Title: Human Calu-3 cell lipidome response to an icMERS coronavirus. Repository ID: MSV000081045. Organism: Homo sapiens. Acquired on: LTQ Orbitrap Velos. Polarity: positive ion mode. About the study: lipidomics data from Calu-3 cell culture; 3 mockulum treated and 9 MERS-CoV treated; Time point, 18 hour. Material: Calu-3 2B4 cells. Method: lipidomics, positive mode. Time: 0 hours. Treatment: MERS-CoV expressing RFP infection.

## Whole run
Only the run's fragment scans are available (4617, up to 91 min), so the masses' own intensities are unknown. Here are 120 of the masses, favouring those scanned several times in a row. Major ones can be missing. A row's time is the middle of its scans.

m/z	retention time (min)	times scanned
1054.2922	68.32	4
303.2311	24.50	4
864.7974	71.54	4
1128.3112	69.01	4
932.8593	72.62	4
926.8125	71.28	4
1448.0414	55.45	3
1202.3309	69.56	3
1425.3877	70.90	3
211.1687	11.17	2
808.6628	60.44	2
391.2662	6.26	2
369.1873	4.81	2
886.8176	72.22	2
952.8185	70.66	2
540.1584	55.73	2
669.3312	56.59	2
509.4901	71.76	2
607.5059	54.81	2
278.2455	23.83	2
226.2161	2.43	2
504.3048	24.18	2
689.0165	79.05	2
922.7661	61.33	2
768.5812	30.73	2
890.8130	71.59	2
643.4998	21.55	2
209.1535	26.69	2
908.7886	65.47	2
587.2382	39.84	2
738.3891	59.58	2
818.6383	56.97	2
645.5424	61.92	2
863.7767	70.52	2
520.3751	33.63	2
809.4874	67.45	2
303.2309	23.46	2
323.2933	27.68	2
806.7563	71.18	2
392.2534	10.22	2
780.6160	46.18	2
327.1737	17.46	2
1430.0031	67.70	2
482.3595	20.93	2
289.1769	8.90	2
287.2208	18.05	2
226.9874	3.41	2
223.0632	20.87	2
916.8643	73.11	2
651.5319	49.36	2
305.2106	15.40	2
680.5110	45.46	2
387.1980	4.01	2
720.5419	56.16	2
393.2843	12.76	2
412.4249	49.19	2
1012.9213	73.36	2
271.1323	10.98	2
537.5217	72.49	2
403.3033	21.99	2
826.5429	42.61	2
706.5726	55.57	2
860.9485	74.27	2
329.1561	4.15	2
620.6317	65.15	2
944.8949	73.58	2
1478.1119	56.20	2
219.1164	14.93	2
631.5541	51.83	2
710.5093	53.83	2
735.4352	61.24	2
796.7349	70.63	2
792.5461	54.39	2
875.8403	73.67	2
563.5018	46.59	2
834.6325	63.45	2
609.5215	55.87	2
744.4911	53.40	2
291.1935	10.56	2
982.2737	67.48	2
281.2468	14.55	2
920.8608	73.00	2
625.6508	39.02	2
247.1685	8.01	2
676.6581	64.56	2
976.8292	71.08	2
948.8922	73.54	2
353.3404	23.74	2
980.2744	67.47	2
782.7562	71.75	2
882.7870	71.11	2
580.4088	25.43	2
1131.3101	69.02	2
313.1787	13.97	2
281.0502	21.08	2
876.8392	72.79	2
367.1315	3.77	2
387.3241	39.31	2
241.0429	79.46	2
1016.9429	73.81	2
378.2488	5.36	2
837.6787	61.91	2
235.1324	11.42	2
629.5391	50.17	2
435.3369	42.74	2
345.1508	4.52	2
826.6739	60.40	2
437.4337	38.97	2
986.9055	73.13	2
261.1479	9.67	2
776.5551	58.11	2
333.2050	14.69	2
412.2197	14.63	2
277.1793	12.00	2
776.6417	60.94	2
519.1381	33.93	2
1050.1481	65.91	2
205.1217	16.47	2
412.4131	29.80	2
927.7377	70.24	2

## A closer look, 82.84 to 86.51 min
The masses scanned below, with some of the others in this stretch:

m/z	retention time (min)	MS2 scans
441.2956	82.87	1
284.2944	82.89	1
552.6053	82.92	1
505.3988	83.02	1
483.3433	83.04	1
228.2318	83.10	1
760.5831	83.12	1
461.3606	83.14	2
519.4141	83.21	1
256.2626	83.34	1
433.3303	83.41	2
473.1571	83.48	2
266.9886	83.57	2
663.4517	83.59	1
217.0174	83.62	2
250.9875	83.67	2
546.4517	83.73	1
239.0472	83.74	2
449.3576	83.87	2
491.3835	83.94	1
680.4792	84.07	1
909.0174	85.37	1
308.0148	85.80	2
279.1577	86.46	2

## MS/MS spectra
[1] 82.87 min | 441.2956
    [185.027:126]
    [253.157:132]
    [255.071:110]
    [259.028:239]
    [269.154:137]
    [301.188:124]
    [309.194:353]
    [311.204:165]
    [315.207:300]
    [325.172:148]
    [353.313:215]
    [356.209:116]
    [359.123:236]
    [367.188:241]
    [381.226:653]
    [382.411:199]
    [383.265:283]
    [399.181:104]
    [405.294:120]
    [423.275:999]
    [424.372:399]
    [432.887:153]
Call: Ion formula probably C26H42NaO4+. A better scan would help confirm this.

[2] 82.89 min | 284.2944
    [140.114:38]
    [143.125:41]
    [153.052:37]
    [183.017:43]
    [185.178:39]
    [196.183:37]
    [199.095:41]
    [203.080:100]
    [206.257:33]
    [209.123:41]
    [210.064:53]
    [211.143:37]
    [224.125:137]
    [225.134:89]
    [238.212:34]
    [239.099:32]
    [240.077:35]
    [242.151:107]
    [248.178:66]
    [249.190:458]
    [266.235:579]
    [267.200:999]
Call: Ion formula probably C18H38NO+. Some main peaks are unassigned, so the spectrum may be mixed.

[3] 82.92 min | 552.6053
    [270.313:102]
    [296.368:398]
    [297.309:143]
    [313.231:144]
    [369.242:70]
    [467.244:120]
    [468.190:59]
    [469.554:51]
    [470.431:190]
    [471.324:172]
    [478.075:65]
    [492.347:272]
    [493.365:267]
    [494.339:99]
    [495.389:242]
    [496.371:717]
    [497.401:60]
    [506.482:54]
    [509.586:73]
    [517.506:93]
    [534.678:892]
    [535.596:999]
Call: Ion formula probably C37H78NO+. A better scan would help confirm this.

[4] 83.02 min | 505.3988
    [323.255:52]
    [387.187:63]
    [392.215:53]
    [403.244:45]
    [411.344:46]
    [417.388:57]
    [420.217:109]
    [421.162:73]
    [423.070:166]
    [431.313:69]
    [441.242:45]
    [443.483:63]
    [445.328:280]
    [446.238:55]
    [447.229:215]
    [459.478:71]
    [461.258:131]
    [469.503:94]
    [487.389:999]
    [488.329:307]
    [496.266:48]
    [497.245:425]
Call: Ion formula probably C30H53N2O4+.

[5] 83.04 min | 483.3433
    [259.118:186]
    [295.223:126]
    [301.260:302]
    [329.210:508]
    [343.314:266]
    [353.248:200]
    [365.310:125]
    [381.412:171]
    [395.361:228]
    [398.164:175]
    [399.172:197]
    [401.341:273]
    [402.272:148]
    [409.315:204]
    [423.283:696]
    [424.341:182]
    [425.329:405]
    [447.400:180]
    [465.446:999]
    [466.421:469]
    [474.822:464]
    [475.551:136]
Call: Ion formula probably C29H48NaO4+. A better scan would help confirm this.

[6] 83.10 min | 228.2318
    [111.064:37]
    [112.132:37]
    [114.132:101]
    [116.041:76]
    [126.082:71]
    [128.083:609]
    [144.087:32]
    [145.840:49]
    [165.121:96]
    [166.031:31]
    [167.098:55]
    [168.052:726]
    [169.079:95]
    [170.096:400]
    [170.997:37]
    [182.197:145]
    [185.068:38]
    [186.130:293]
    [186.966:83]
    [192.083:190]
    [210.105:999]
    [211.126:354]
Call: Ion formula probably C14H30NO+. A better scan would help confirm this. Some main peaks are unassigned, so the spectrum may be mixed.

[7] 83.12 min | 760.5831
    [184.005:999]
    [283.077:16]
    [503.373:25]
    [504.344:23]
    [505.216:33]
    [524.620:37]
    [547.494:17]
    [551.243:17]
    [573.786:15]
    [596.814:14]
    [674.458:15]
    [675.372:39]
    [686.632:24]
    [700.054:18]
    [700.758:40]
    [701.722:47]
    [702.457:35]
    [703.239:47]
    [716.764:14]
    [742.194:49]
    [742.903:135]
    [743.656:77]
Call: Ion formula probably C42H83NO8P+. Some main peaks are unassigned, so the spectrum may be mixed.

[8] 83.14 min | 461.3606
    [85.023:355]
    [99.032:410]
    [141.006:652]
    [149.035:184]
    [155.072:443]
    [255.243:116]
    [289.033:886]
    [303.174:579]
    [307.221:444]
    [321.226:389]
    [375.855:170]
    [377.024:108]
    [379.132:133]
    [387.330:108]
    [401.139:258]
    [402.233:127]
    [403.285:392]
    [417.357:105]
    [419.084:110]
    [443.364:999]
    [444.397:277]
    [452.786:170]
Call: Ion formula probably C29H49O4+. A better scan would help confirm this. Some main peaks are unassigned, so the spectrum may be mixed.

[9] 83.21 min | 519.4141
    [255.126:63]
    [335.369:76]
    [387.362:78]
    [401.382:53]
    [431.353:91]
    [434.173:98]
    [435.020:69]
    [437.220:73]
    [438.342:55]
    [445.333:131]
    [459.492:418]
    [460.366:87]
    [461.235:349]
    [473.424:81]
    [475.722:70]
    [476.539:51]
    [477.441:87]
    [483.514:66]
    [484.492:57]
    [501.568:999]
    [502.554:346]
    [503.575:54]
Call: Ion formula probably C31H55N2O4+. A better scan would help confirm this. Some main peaks are unassigned, so the spectrum may be mixed.

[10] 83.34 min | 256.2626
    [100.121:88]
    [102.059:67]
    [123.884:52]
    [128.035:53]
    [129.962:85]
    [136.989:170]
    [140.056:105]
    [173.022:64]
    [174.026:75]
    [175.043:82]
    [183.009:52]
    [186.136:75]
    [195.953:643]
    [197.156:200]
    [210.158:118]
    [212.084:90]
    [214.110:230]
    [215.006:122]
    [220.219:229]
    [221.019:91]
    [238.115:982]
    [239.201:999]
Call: Ion formula probably C16H34NO+. Some main peaks are unassigned, so the spectrum may be mixed.

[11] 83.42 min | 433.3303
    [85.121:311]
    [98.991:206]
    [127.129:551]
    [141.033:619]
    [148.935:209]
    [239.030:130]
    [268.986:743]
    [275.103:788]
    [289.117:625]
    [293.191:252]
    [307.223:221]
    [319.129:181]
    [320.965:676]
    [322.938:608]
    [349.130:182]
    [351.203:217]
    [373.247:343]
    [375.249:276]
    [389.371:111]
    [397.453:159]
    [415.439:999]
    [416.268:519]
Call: Ion formula probably C27H45O4+. A better scan would help confirm this. Some main peaks are unassigned, so the spectrum may be mixed.

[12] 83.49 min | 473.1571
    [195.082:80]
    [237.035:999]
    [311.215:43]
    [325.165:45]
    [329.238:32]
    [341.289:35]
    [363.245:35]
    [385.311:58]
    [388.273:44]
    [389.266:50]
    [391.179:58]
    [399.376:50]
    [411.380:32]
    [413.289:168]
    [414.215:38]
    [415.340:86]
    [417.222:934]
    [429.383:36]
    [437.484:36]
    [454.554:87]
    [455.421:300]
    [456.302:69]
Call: Ion formula probably C23H26ClN4O5+. A better scan would help confirm this.

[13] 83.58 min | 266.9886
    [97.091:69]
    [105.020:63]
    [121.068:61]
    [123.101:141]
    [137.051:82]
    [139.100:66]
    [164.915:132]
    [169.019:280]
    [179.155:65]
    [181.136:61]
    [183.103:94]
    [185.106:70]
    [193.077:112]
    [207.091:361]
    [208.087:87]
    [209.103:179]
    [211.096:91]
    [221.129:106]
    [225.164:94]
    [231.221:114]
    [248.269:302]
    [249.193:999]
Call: Reads as inorganic or metal-containing ion. A better scan would help confirm this. (p = 0.78)

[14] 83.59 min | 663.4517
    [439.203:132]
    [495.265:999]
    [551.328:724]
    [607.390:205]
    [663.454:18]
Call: Tentatively Tris(2,4-di-tert-butylphenyl)phosphate, CC(C)(C)c1ccc(OP(=O)(Oc2ccc(C(C)(C)C)cc2C(C)(C)C)Oc2ccc(C(C)(C)C)cc2C(C)(C)C)c(C(C)(C)C)c1 (C42H63O4P, [M+H]+). (p = 0.54). Likely class: Organic phosphoric acids and derivatives.
Possible structures for C42H63O4P [M+H]+ (probability): 54% Tris(2,4-di-tert-butylphenyl)phosphate, CC(C)(C)c1ccc(OP(=O)(Oc2ccc(C(C)(C)C)cc2C(C)(C)C)Oc2ccc(C(C)(C)C)cc2C(C)(C)C)c(C(C)(C)C)c1; 4% tris(3,5-ditert-butylphenyl) phosphate, CC(C)(C)c1cc(OP(=O)(Oc2cc(C(C)(C)C)cc(C(C)(C)C)c2)Oc2cc(C(C)(C)C)cc(C(C)(C)C)c2)cc(C(C)(C)C)c1; 42% other
Peak assignments: 439.203 = C26H32O4P+; 495.265 = C30H40O4P+; 551.328 = C34H48O4P+; 607.390 = C38H56O4P+; 663.454 = C42H64O4P+ precursor

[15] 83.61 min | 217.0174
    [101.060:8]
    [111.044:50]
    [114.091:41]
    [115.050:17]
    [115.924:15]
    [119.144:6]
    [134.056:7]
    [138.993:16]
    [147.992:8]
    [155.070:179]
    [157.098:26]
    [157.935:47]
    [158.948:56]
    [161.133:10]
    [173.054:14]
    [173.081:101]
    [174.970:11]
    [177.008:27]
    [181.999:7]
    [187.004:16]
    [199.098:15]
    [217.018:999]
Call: No annotation.

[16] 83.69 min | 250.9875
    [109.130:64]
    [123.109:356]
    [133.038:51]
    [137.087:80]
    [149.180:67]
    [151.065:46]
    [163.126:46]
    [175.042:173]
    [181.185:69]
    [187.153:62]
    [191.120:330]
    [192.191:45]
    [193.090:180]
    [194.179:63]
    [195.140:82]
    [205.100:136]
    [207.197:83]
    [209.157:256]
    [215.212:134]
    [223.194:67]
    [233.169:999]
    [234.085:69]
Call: Reads as inorganic or metal-containing ion. A better scan would help confirm this. (p = 0.78)

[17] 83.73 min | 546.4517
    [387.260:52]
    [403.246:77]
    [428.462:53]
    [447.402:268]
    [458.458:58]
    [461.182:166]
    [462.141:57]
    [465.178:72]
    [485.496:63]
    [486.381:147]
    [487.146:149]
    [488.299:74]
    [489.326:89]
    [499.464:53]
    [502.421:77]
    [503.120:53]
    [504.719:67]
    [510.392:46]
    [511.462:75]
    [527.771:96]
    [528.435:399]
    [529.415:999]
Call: Ion formula probably C34H60NO4+. A better scan would help confirm this.

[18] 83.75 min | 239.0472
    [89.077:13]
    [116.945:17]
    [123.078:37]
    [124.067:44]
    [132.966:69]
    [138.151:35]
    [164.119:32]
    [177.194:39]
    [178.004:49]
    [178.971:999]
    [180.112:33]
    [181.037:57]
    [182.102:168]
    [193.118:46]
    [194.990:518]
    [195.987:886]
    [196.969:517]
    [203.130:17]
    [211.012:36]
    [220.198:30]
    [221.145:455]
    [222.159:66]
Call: Reads as inorganic or metal-containing ion. A better scan would help confirm this. (p = 0.78)

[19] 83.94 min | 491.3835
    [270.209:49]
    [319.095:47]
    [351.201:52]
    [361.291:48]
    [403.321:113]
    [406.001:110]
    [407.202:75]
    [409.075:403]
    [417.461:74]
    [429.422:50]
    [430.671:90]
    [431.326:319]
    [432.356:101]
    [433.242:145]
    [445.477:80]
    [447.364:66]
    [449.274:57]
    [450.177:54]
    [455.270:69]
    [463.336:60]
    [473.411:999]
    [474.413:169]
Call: Ion formula probably C29H51N2O4+. A better scan would help confirm this. Some main peaks are unassigned, so the spectrum may be mixed.

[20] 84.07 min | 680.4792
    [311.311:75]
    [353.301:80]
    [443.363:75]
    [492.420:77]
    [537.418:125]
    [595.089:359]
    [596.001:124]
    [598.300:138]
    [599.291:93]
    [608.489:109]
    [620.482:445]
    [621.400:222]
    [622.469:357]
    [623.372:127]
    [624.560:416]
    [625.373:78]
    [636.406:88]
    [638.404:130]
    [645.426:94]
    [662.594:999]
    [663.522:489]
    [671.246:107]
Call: Ion formula probably C42H67NO4P+. This ion alone may not settle the call.

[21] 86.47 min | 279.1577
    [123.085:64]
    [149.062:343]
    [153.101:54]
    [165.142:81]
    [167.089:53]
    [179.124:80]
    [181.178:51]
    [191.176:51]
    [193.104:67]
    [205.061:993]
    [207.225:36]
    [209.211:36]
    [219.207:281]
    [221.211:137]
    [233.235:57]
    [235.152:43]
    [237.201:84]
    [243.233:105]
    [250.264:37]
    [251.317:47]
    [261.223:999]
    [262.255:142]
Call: Composition C16H23O4+; not identified further. A better scan would help confirm this. Some main peaks are unassigned, so the spectrum may be mixed.

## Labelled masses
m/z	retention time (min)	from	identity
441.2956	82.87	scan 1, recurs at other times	tentatively C26H42NaO4+ (perhaps background, or a peak's tail)
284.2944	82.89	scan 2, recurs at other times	tentatively C18H38NO+ (the spectrum may be mixed) (perhaps background, or a peak's tail)
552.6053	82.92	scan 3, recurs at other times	tentatively C37H78NO+ (perhaps background, or a peak's tail)
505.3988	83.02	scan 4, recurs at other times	tentatively C30H53N2O4+ (perhaps background, or a peak's tail)
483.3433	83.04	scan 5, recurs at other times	tentatively C29H48NaO4+ (perhaps background, or a peak's tail)
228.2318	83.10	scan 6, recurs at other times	tentatively C14H30NO+ (the spectrum may be mixed) (perhaps background, or a peak's tail)
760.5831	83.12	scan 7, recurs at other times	tentatively C42H83NO8P+ (the spectrum may be mixed) (perhaps background, or a peak's tail)
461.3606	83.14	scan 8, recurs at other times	tentatively C29H49O4+ (the spectrum may be mixed) (perhaps background, or a peak's tail)
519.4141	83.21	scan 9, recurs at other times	tentatively C31H55N2O4+ (the spectrum may be mixed) (perhaps background, or a peak's tail)
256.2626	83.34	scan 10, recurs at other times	tentatively C16H34NO+ (the spectrum may be mixed) (perhaps background, or a peak's tail)
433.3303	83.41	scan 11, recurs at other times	tentatively C27H45O4+ (the spectrum may be mixed) (perhaps background, or a peak's tail)
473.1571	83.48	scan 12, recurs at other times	tentatively C23H26ClN4O5+ (perhaps background, or a peak's tail)
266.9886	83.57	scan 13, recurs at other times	probably an inorganic or metal-containing ion (perhaps background, or a peak's tail)
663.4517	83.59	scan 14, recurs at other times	tentatively Tris(2,4-di-tert-butylphenyl)phosphate, C42H63O4P [M+H]+, usually a lab contaminant (perhaps background, or a peak's tail)
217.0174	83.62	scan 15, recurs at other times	unlabelled (perhaps background, or a peak's tail)
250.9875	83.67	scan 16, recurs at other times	probably an inorganic or metal-containing ion (perhaps background, or a peak's tail)
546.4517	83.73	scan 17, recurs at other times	tentatively C34H60NO4+ (perhaps background, or a peak's tail)
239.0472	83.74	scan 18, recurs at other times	probably an inorganic or metal-containing ion (perhaps background, or a peak's tail)
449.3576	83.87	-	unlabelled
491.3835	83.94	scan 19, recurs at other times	tentatively C29H51N2O4+ (the spectrum may be mixed) (perhaps background, or a peak's tail)
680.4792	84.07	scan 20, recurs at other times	tentatively C42H67NO4P+ (perhaps background, or a peak's tail)
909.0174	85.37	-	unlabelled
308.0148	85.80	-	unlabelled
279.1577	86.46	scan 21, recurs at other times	probably C16H23O4+ (the spectrum may be mixed) (perhaps background, or a peak's tail)